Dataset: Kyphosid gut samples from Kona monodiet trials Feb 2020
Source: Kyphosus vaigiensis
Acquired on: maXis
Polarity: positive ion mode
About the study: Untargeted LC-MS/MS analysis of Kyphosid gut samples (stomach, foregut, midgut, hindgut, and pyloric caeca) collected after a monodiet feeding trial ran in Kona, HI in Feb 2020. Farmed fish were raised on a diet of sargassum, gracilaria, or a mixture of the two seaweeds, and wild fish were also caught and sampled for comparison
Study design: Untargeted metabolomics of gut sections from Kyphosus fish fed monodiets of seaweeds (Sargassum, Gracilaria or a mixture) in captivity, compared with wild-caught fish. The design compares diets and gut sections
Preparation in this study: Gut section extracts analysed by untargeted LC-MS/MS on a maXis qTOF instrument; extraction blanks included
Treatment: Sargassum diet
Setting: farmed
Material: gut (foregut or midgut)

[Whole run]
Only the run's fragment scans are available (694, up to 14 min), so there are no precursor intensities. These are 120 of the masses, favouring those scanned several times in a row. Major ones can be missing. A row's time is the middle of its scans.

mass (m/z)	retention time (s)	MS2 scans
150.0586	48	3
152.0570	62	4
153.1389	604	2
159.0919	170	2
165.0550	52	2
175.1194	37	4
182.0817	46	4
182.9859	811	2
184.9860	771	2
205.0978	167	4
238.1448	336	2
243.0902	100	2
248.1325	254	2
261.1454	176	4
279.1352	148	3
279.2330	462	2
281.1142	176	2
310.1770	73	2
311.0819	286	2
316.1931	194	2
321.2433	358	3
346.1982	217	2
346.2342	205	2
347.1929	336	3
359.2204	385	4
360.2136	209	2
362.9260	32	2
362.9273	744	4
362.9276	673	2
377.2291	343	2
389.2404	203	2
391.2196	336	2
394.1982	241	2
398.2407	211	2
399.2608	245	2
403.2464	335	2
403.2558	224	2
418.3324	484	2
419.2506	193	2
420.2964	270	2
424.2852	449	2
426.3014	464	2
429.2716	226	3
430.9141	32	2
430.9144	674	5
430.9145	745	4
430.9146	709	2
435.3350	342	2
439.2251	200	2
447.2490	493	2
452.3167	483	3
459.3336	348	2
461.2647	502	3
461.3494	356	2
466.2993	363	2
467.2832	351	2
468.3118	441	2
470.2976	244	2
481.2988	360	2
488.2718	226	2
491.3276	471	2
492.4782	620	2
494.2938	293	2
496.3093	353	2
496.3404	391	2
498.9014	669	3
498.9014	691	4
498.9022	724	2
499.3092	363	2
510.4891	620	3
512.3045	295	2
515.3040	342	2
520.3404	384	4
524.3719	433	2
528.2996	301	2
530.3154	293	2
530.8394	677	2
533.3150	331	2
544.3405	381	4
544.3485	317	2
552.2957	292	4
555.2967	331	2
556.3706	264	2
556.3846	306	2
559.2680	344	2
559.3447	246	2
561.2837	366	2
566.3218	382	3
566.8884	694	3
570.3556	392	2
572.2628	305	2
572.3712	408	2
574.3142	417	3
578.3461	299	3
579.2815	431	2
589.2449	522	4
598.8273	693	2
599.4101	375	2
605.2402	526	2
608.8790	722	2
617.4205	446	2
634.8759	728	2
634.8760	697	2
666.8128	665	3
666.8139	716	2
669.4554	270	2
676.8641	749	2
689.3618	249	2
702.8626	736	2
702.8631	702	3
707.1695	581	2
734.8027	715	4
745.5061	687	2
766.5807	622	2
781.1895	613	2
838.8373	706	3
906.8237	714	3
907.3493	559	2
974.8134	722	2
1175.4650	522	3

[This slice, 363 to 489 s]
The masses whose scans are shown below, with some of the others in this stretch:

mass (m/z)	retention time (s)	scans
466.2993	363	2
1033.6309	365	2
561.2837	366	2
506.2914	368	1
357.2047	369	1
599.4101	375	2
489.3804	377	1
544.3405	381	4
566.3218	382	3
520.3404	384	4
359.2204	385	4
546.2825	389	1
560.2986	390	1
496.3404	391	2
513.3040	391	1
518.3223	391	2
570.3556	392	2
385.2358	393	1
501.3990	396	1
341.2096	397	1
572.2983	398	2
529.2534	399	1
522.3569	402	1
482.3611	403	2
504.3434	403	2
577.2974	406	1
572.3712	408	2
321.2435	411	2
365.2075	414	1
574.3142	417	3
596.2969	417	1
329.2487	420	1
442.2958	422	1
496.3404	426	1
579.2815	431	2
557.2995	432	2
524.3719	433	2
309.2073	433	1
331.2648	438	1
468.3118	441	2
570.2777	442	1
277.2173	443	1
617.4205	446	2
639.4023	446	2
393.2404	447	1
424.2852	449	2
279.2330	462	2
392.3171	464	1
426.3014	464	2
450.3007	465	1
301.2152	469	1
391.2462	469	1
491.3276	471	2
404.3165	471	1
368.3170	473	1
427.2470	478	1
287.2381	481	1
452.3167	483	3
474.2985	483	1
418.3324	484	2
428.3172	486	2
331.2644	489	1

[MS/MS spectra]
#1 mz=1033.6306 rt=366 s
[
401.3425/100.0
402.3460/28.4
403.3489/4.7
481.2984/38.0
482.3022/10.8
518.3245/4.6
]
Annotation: Tentative composition C54H97O14S2+. Confidence 0.74.

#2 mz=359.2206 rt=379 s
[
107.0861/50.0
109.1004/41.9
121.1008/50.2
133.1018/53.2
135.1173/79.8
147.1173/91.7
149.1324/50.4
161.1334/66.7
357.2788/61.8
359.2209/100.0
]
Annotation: Tentative composition C20H32NaO4+. This scan alone may not settle the call. Confidence 0.88.
Assigned peaks: 359.2209 C20H32NaO4+ (precursor); 161.1334 C12H17+; 149.1324 C11H17+; 147.1173 C11H15+; 135.1173 C10H15+; 133.1018 C10H13+; 121.1008 C9H13+; 109.1004 C8H13+; 107.0861 C8H11+

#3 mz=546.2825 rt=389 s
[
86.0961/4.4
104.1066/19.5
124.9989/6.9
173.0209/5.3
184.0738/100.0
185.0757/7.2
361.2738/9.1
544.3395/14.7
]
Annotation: Probably LPS 20:4, C26H44NO9P, as [M+H]+. Confidence 0.88.
Assigned peaks: 361.2738 C23H37O3+; 184.0738 C5H15NO4P+; 173.0209 C3H10O6P+; 124.9989 C2H6O4P+; 104.1066 C5H14NO+; 86.0961 C5H12N+

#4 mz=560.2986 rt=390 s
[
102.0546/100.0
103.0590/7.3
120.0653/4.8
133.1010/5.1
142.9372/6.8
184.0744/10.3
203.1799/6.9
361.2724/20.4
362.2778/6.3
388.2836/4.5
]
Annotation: Ion C27H47NO9P+, likely [M+H]+ of C27H46NO9P; structure open. Confidence 0.86.
Candidates for C27H46NO9P [M+H]+, with the chance of each: CCCCCC=CCC=CCC=CCC=CCCCC(=O)OC(CO)COP(=O)(O)OCCNCC(=O)O (in silico), p=0.05; CCCCCC=CCC=CCC=CCC=CCCCC(=O)OC(CO)COP(=O)(O)OCC(N)C(=O)OC (in silico), p=0.05; none of these, p=0.90
Assigned peaks: 388.2836 C24H38NO3+; 361.2724 C23H37O3+; 203.1799 C15H23+; 133.1010 C10H13+; 120.0653 C4H10NO3+; 102.0546 C4H8NO2+

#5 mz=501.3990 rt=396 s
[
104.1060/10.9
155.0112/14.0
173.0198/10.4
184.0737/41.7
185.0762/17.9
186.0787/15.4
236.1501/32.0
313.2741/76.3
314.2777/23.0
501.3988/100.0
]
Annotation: Not annotated.

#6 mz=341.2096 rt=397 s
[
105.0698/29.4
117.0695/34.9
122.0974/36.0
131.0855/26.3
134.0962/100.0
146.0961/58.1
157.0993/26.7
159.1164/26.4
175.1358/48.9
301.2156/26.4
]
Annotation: Ion formula C20H30NaO3+; adduct and structure open. This scan alone may not settle the call. Some main peaks are unassigned, so the spectrum may be mixed.

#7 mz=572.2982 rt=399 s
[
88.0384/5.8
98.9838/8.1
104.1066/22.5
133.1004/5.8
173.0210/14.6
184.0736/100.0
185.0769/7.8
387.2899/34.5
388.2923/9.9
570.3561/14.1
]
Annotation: Tentatively the lipid LPS 22:5 (C28H46NO9P, [M+H]+). Confidence 0.55.
Assigned peaks: 387.2899 C25H39O3+; 184.0736 C5H15NO4P+; 173.0210 C3H10O6P+; 133.1004 C10H13+; 104.1066 C5H14NO+; 98.9838 H4O4P+; 88.0384 C3H6NO2+

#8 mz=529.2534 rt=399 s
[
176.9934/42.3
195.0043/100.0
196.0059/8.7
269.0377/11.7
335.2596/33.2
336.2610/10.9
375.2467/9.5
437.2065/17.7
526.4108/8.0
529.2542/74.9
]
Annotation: Tentatively the lipid LPG 18:3 (C24H43O9P, [M+Na]+). Confidence 0.53.
Assigned peaks: 529.2542 C24H43NaO9P+ (precursor); 335.2596 C21H35O3+

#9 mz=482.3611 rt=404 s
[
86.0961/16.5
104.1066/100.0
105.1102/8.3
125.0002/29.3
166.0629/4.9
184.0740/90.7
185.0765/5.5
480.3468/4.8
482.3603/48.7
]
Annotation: LPC O-16:0, C24H52NO6P, [M+H]+ (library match).
Assigned peaks: 482.3603 C24H53NO6P+ (precursor); 184.0740 C5H15NO4P+; 166.0629 C5H13NO3P+; 125.0002 C2H6O4P+; 104.1066 C5H14NO+; 86.0961 C5H12N+

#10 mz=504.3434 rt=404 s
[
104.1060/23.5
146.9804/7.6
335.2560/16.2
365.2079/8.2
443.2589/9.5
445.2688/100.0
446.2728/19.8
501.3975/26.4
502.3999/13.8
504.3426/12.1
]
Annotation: Comes out with scan 9, and together they fit one molecule, C24H52NO6P, as [M+H]+ there and [M+Na]+ here. Tentatively the lipid LPC O-16:0 (C24H52NO6P, [M+Na]+). Confidence 0.55.
Assigned peaks: 504.3426 C24H52NNaO6P+ (precursor); 445.2688 C21H43NaO6P+ loss of C3H9N; 104.1060 C5H14NO+

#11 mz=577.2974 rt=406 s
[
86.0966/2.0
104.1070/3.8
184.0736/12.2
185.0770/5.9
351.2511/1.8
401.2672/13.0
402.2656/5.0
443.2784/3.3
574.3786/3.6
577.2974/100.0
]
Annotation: Fragments with one fitting formula: 104.1070 C5H14NO+, 86.0966 C5H12N+.

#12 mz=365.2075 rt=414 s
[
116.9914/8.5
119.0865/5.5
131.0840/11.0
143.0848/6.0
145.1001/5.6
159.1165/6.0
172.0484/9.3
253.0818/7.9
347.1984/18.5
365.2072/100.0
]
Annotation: Fragments with one fitting formula: 159.1165 C12H15+, 143.0848 C11H11+.

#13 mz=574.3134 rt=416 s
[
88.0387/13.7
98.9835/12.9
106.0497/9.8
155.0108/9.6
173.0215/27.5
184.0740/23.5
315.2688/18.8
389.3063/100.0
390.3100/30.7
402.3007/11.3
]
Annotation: Tentatively the lipid LPS 22:4 (C28H48NO9P, [M+H]+). Confidence 0.60.
Assigned peaks: 402.3007 C25H40NO3+; 389.3063 C25H41O3+; 315.2688 C22H35O+; 184.0740 C5H15NO4P+; 173.0215 C3H10O6P+; 155.0108 C3H8O5P+; 106.0497 C3H8NO3+; 98.9835 H4O4P+; 88.0387 C3H6NO2+

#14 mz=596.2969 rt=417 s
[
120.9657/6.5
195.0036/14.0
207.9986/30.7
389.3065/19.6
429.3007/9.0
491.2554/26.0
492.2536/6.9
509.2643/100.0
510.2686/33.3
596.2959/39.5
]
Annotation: Comes out with scan 13, and together they fit one molecule, C28H48NO9P, as [M+H]+ there and [M+Na]+ here. Tentatively the lipid LPS 22:4 (C28H48NO9P, [M+Na]+). Confidence 0.53.
Assigned peaks: 596.2959 C28H48NNaO9P+ (precursor); 429.3007 C27H41O4+; 389.3065 C25H41O3+; 207.9986 C3H8NNaO6P+; 195.0036 C3H9NaO6P+

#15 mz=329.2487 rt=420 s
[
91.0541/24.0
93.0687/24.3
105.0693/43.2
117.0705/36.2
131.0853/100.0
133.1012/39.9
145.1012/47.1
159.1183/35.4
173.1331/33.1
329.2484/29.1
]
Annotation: Probably FA 22:5;O, C22H34O3, as [M+H-H2O]+. Confidence 0.82.
Assigned peaks: 329.2484 C22H33O2+ (precursor); 173.1331 C13H17+; 145.1012 C11H13+; 133.1012 C10H13+; 131.0853 C10H11+; 117.0705 C9H9+; 105.0693 C8H9+; 91.0541 C7H7+

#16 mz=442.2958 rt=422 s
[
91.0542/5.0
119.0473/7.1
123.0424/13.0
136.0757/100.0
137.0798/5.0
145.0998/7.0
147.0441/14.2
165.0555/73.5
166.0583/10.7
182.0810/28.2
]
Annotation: Tentative composition C27H40NO4+. This spectrum alone may not be enough to confirm it. Confidence 0.76.
Candidates for C27H43NO6 [M+H-2H2O]+, with the chance of each: CC(CCC(=O)NC(CO)C(=O)O)C1CCC2=C3CCC4CC(O)CCC4(C)C3CC(O)C21C (in silico), p=0.11; none of these, p=0.89
Assigned peaks: 182.0810 C9H12NO3+; 165.0555 C9H9O3+; 147.0441 C9H7O2+; 136.0757 C8H10NO+; 91.0542 C7H7+

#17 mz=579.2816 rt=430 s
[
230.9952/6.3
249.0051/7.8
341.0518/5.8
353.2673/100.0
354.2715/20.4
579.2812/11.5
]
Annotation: Probably SQMG 16:0, C25H48O11S, as [M+Na]+. Confidence 0.75.
Assigned peaks: 579.2812 C25H48NaO11S+ (precursor); 230.9952 C8H7O6S+

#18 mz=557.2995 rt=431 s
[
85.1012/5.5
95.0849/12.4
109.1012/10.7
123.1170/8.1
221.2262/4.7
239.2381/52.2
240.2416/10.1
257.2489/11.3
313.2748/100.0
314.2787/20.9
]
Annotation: Elutes with scan 17, and together they fit one molecule, C25H48O11S, as [M+Na]+ there and [M+H]+ here. Tentatively the lipid SQMG 16:0 (C25H48O11S, [M+H]+). Confidence 0.66.
Assigned peaks: 313.2748 C19H37O3+; 239.2381 C16H31O+; 221.2262 C16H29+; 123.1170 C9H15+; 109.1012 C8H13+; 95.0849 C7H11+; 85.1012 C6H13+

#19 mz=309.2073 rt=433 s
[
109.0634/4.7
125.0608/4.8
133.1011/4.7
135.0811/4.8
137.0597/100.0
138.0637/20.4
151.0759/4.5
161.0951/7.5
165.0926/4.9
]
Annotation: Ion C18H29O4+, likely [M+H]+ of C18H28O4; structure open. Confidence 0.84.
Assigned peaks: 161.0951 C11H13O+; 151.0759 C9H11O2+; 137.0597 C8H9O2+; 135.0811 C9H11O+; 133.1011 C10H13+

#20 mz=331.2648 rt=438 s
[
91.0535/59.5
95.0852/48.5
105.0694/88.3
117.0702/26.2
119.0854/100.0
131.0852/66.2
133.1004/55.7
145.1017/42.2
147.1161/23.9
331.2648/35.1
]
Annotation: Ion C22H35O2+, likely [M+H]+ of C22H34O2; structure open. Confidence 0.80. Class: Fatty Acyls.
Assigned peaks: 331.2648 C22H35O2+ (precursor); 147.1161 C11H15+; 145.1017 C11H13+; 133.1004 C10H13+; 131.0852 C10H11+; 119.0854 C9H11+; 117.0702 C9H9+; 105.0694 C8H9+; 95.0852 C7H11+; 91.0535 C7H7+

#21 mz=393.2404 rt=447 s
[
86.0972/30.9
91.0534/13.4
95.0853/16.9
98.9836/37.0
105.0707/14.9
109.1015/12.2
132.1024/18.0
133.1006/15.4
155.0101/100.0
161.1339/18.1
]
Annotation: Fragments with one fitting formula: 133.1006 C10H13+, 132.1024 C6H14NO2+, 109.1015 C8H13+, 105.0707 C8H9+, 95.0853 C7H11+, 91.0534 C7H7+, 86.0972 C5H12N+.

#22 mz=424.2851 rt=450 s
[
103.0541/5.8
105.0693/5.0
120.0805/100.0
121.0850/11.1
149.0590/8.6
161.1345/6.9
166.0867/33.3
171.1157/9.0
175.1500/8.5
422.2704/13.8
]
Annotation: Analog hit: FA 18:3 amide of phenylalanine | [M+H]+ | delta -2.0157 | -H2. Formula C27H37NO3, [M+H]+. Most simply two fewer hydrogens (one more ring or double bond), position undetermined. The scaffold is a hypothesis.
Assigned peaks: 166.0867 C9H12NO2+; 149.0590 C9H9O2+; 120.0805 C8H10N+; 105.0693 C8H9+; 103.0541 C8H7+

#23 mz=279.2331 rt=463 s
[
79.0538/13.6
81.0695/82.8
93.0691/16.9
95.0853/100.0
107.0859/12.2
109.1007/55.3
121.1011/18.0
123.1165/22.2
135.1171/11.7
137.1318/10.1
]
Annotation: Probably FA 18:3, C18H30O2, as [M+H]+. Confidence 0.83.
Assigned peaks: 137.1318 C10H17+; 135.1171 C10H15+; 123.1165 C9H15+; 121.1011 C9H13+; 109.1007 C8H13+; 107.0859 C8H11+; 95.0853 C7H11+; 93.0691 C7H9+; 81.0695 C6H9+; 79.0538 C6H7+

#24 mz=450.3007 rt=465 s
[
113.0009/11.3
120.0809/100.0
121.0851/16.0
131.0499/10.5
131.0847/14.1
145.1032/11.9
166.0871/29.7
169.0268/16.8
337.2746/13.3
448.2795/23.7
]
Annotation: Tentatively the lipid FA 20:5 amide of phenylalanine (C29H39NO3, [M+H]+). Confidence 0.66.
Assigned peaks: 166.0871 C9H12NO2+; 131.0847 C10H11+; 131.0499 C9H7O+; 120.0809 C8H10N+

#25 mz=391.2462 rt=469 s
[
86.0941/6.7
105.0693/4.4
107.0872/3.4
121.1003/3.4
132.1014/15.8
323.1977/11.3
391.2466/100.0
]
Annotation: Fragments with one fitting formula: 121.1003 C9H13+, 105.0693 C8H9+.

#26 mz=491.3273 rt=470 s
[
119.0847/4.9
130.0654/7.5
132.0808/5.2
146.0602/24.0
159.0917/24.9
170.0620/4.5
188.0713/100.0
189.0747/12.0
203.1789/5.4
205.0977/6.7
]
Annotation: Tentatively the lipid FA 20:4 amide of tryptophan (C31H42N2O3, [M+H]+). Confidence 0.57.
Assigned peaks: 205.0977 C11H13N2O2+; 203.1789 C15H23+; 188.0713 C11H10NO2+; 159.0917 C10H11N2+; 146.0602 C9H8NO+; 132.0808 C9H10N+; 130.0654 C9H8N+; 119.0847 C9H11+

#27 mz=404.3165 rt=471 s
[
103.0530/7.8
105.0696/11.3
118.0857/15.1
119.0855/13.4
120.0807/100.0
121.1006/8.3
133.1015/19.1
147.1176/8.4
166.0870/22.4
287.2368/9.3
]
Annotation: [M+H]+ of C25H41NO3; probably Phe-C16:0, CCCCCCCCCCCCCCCC(=O)NC(Cc1ccccc1)C(=O)O or a near isomer. Confidence 0.80.
Candidates for C25H41NO3 [M+H]+, with the chance of each: Phe-C16:0, CCCCCCCCCCCCCCCC(=O)NC(Cc1ccccc1)C(=O)O, p=0.15; none of these, p=0.85
Assigned peaks: 287.2368 C20H31O+; 166.0870 C9H12NO2+; 147.1176 C11H15+; 133.1015 C10H13+; 121.1006 C9H13+; 120.0807 C8H10N+; 119.0855 C9H11+; 118.0857 C5H12NO2+; 105.0696 C8H9+

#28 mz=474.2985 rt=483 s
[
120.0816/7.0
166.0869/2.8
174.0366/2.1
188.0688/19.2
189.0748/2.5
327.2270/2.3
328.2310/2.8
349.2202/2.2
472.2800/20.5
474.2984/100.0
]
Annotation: Tentative composition C29H41NNaO3+.

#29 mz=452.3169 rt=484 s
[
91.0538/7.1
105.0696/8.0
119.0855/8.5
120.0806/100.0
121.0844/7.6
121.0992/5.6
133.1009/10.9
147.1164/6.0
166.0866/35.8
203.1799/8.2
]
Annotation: C29H41NO3, seen as [M+H]+: FA 20:4 amide of phenylalanine. Double-bond position and branching are not determined.
Assigned peaks: 203.1799 C15H23+; 166.0866 C9H12NO2+; 147.1164 C11H15+; 133.1009 C10H13+; 120.0806 C8H10N+; 119.0855 C9H11+; 105.0696 C8H9+; 91.0538 C7H7+

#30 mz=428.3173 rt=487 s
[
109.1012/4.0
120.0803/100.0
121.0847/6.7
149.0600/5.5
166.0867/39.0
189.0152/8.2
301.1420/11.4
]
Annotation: Lipid FA 18:2 amide of phenylalanine (C27H41NO3, [M+H]+), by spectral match.
Assigned peaks: 166.0867 C9H12NO2+; 149.0600 C9H9O2+; 120.0803 C8H10N+; 109.1012 C8H13+

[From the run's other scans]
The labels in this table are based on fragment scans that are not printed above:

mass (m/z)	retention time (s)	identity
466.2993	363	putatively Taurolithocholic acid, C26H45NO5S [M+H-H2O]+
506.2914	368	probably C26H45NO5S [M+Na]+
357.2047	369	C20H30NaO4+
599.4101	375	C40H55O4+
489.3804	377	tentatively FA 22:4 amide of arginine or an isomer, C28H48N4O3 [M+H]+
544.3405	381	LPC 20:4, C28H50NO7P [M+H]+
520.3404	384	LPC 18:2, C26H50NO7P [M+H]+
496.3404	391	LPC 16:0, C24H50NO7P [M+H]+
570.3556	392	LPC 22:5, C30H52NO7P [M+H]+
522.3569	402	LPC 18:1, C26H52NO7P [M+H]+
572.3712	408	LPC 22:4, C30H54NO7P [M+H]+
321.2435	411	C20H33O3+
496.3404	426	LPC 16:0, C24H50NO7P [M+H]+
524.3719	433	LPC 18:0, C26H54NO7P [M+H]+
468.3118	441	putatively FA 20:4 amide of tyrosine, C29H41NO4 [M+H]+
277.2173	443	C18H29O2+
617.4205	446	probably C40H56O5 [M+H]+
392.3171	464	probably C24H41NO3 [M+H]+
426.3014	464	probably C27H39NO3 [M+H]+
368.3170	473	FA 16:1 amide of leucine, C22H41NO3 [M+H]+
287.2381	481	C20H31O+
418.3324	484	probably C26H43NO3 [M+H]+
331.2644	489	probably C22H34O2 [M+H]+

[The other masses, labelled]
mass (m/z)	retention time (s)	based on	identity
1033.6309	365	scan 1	tentatively C54H97O14S2+
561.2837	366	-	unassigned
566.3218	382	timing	probably [M+Na]+ of the molecule that gives 544.3405 (LPC 20:4)
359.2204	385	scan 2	tentatively C20H32NaO4+
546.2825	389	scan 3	likely LPS 20:4, C26H44NO9P [M+H]+
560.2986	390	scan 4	probably C27H46NO9P [M+H]+
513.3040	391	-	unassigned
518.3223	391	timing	probably [M+Na]+ of the molecule that gives 496.3404 (LPC 16:0)
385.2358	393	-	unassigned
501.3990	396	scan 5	unassigned
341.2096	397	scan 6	probably C20H30NaO3+ (the spectrum may be mixed)
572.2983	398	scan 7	tentatively LPS 22:5, C28H46NO9P [M+H]+
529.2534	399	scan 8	tentatively LPG 18:3, C24H43O9P [M+Na]+
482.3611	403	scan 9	putatively LPC O-16:0, C24H52NO6P [M+H]+
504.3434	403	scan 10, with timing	probably [M+Na]+ of the molecule that gives 482.3611 (putatively LPC O-16:0)
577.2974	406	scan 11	unassigned
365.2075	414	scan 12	unassigned
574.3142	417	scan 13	tentatively LPS 22:4, C28H48NO9P [M+H]+
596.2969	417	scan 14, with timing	probably [M+Na]+ of the molecule that gives 574.3142 (tentatively LPS 22:4)
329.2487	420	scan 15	likely FA 22:5;O, C22H34O3 [M+H-H2O]+
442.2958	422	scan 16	tentatively C27H40NO4+
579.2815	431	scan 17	likely SQMG 16:0, C25H48O11S [M+Na]+
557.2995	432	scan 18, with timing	probably [M+H]+ of the molecule that gives 579.2815 (likely SQMG 16:0)
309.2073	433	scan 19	probably C18H28O4 [M+H]+
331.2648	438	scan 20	probably C22H34O2 [M+H]+
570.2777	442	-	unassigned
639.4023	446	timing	probably [M+Na]+ of the molecule that gives 617.4205 (C40H56O5)
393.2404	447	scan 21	unassigned
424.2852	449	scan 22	probably C27H37NO3 [M+H]+
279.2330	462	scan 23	likely FA 18:3, C18H30O2 [M+H]+
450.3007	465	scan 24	tentatively FA 20:5 amide of phenylalanine, C29H39NO3 [M+H]+
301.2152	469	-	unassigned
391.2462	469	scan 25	unassigned
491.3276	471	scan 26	tentatively FA 20:4 amide of tryptophan, C31H42N2O3 [M+H]+
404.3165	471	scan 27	likely Phe-C16:0 or an isomer, C25H41NO3 [M+H]+
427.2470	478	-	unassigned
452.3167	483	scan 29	putatively FA 20:4 amide of phenylalanine, C29H41NO3 [M+H]+
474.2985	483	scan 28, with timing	probably [M+Na]+ of the molecule that gives 452.3167 (putatively FA 20:4 amide of phenylalanine)
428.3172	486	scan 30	putatively FA 18:2 amide of phenylalanine, C27H41NO3 [M+H]+

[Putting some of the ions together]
- At 381 s, 2 masses probably come from one molecule, LPC 20:4 (C28H50NO7P): 544.3405 [M+H]+ and 566.3218 [M+Na]+.
- At 391 s, 2 masses probably come from one molecule, LPC 16:0 (C24H50NO7P): 496.3404 [M+H]+ and 518.3223 [M+Na]+.
- At 403 s, 2 masses probably come from one molecule, putatively LPC O-16:0 (C24H52NO6P): 482.3611 [M+H]+ and 504.3434 [M+Na]+.
- At 417 s, 2 masses probably come from one molecule, tentatively LPS 22:4 (C28H48NO9P): 574.3142 [M+H]+ and 596.2969 [M+Na]+.
- At 431 s, 2 masses probably come from one molecule, likely SQMG 16:0 (C25H48O11S): 579.2815 [M+Na]+ and 557.2995 [M+H]+.
- At 446 s, 2 masses probably come from one molecule, C40H56O5: 617.4205 [M+H]+ and 639.4023 [M+Na]+.
- At 483 s, 2 masses probably come from one molecule, putatively FA 20:4 amide of phenylalanine (C29H41NO3): 452.3167 [M+H]+ and 474.2985 [M+Na]+.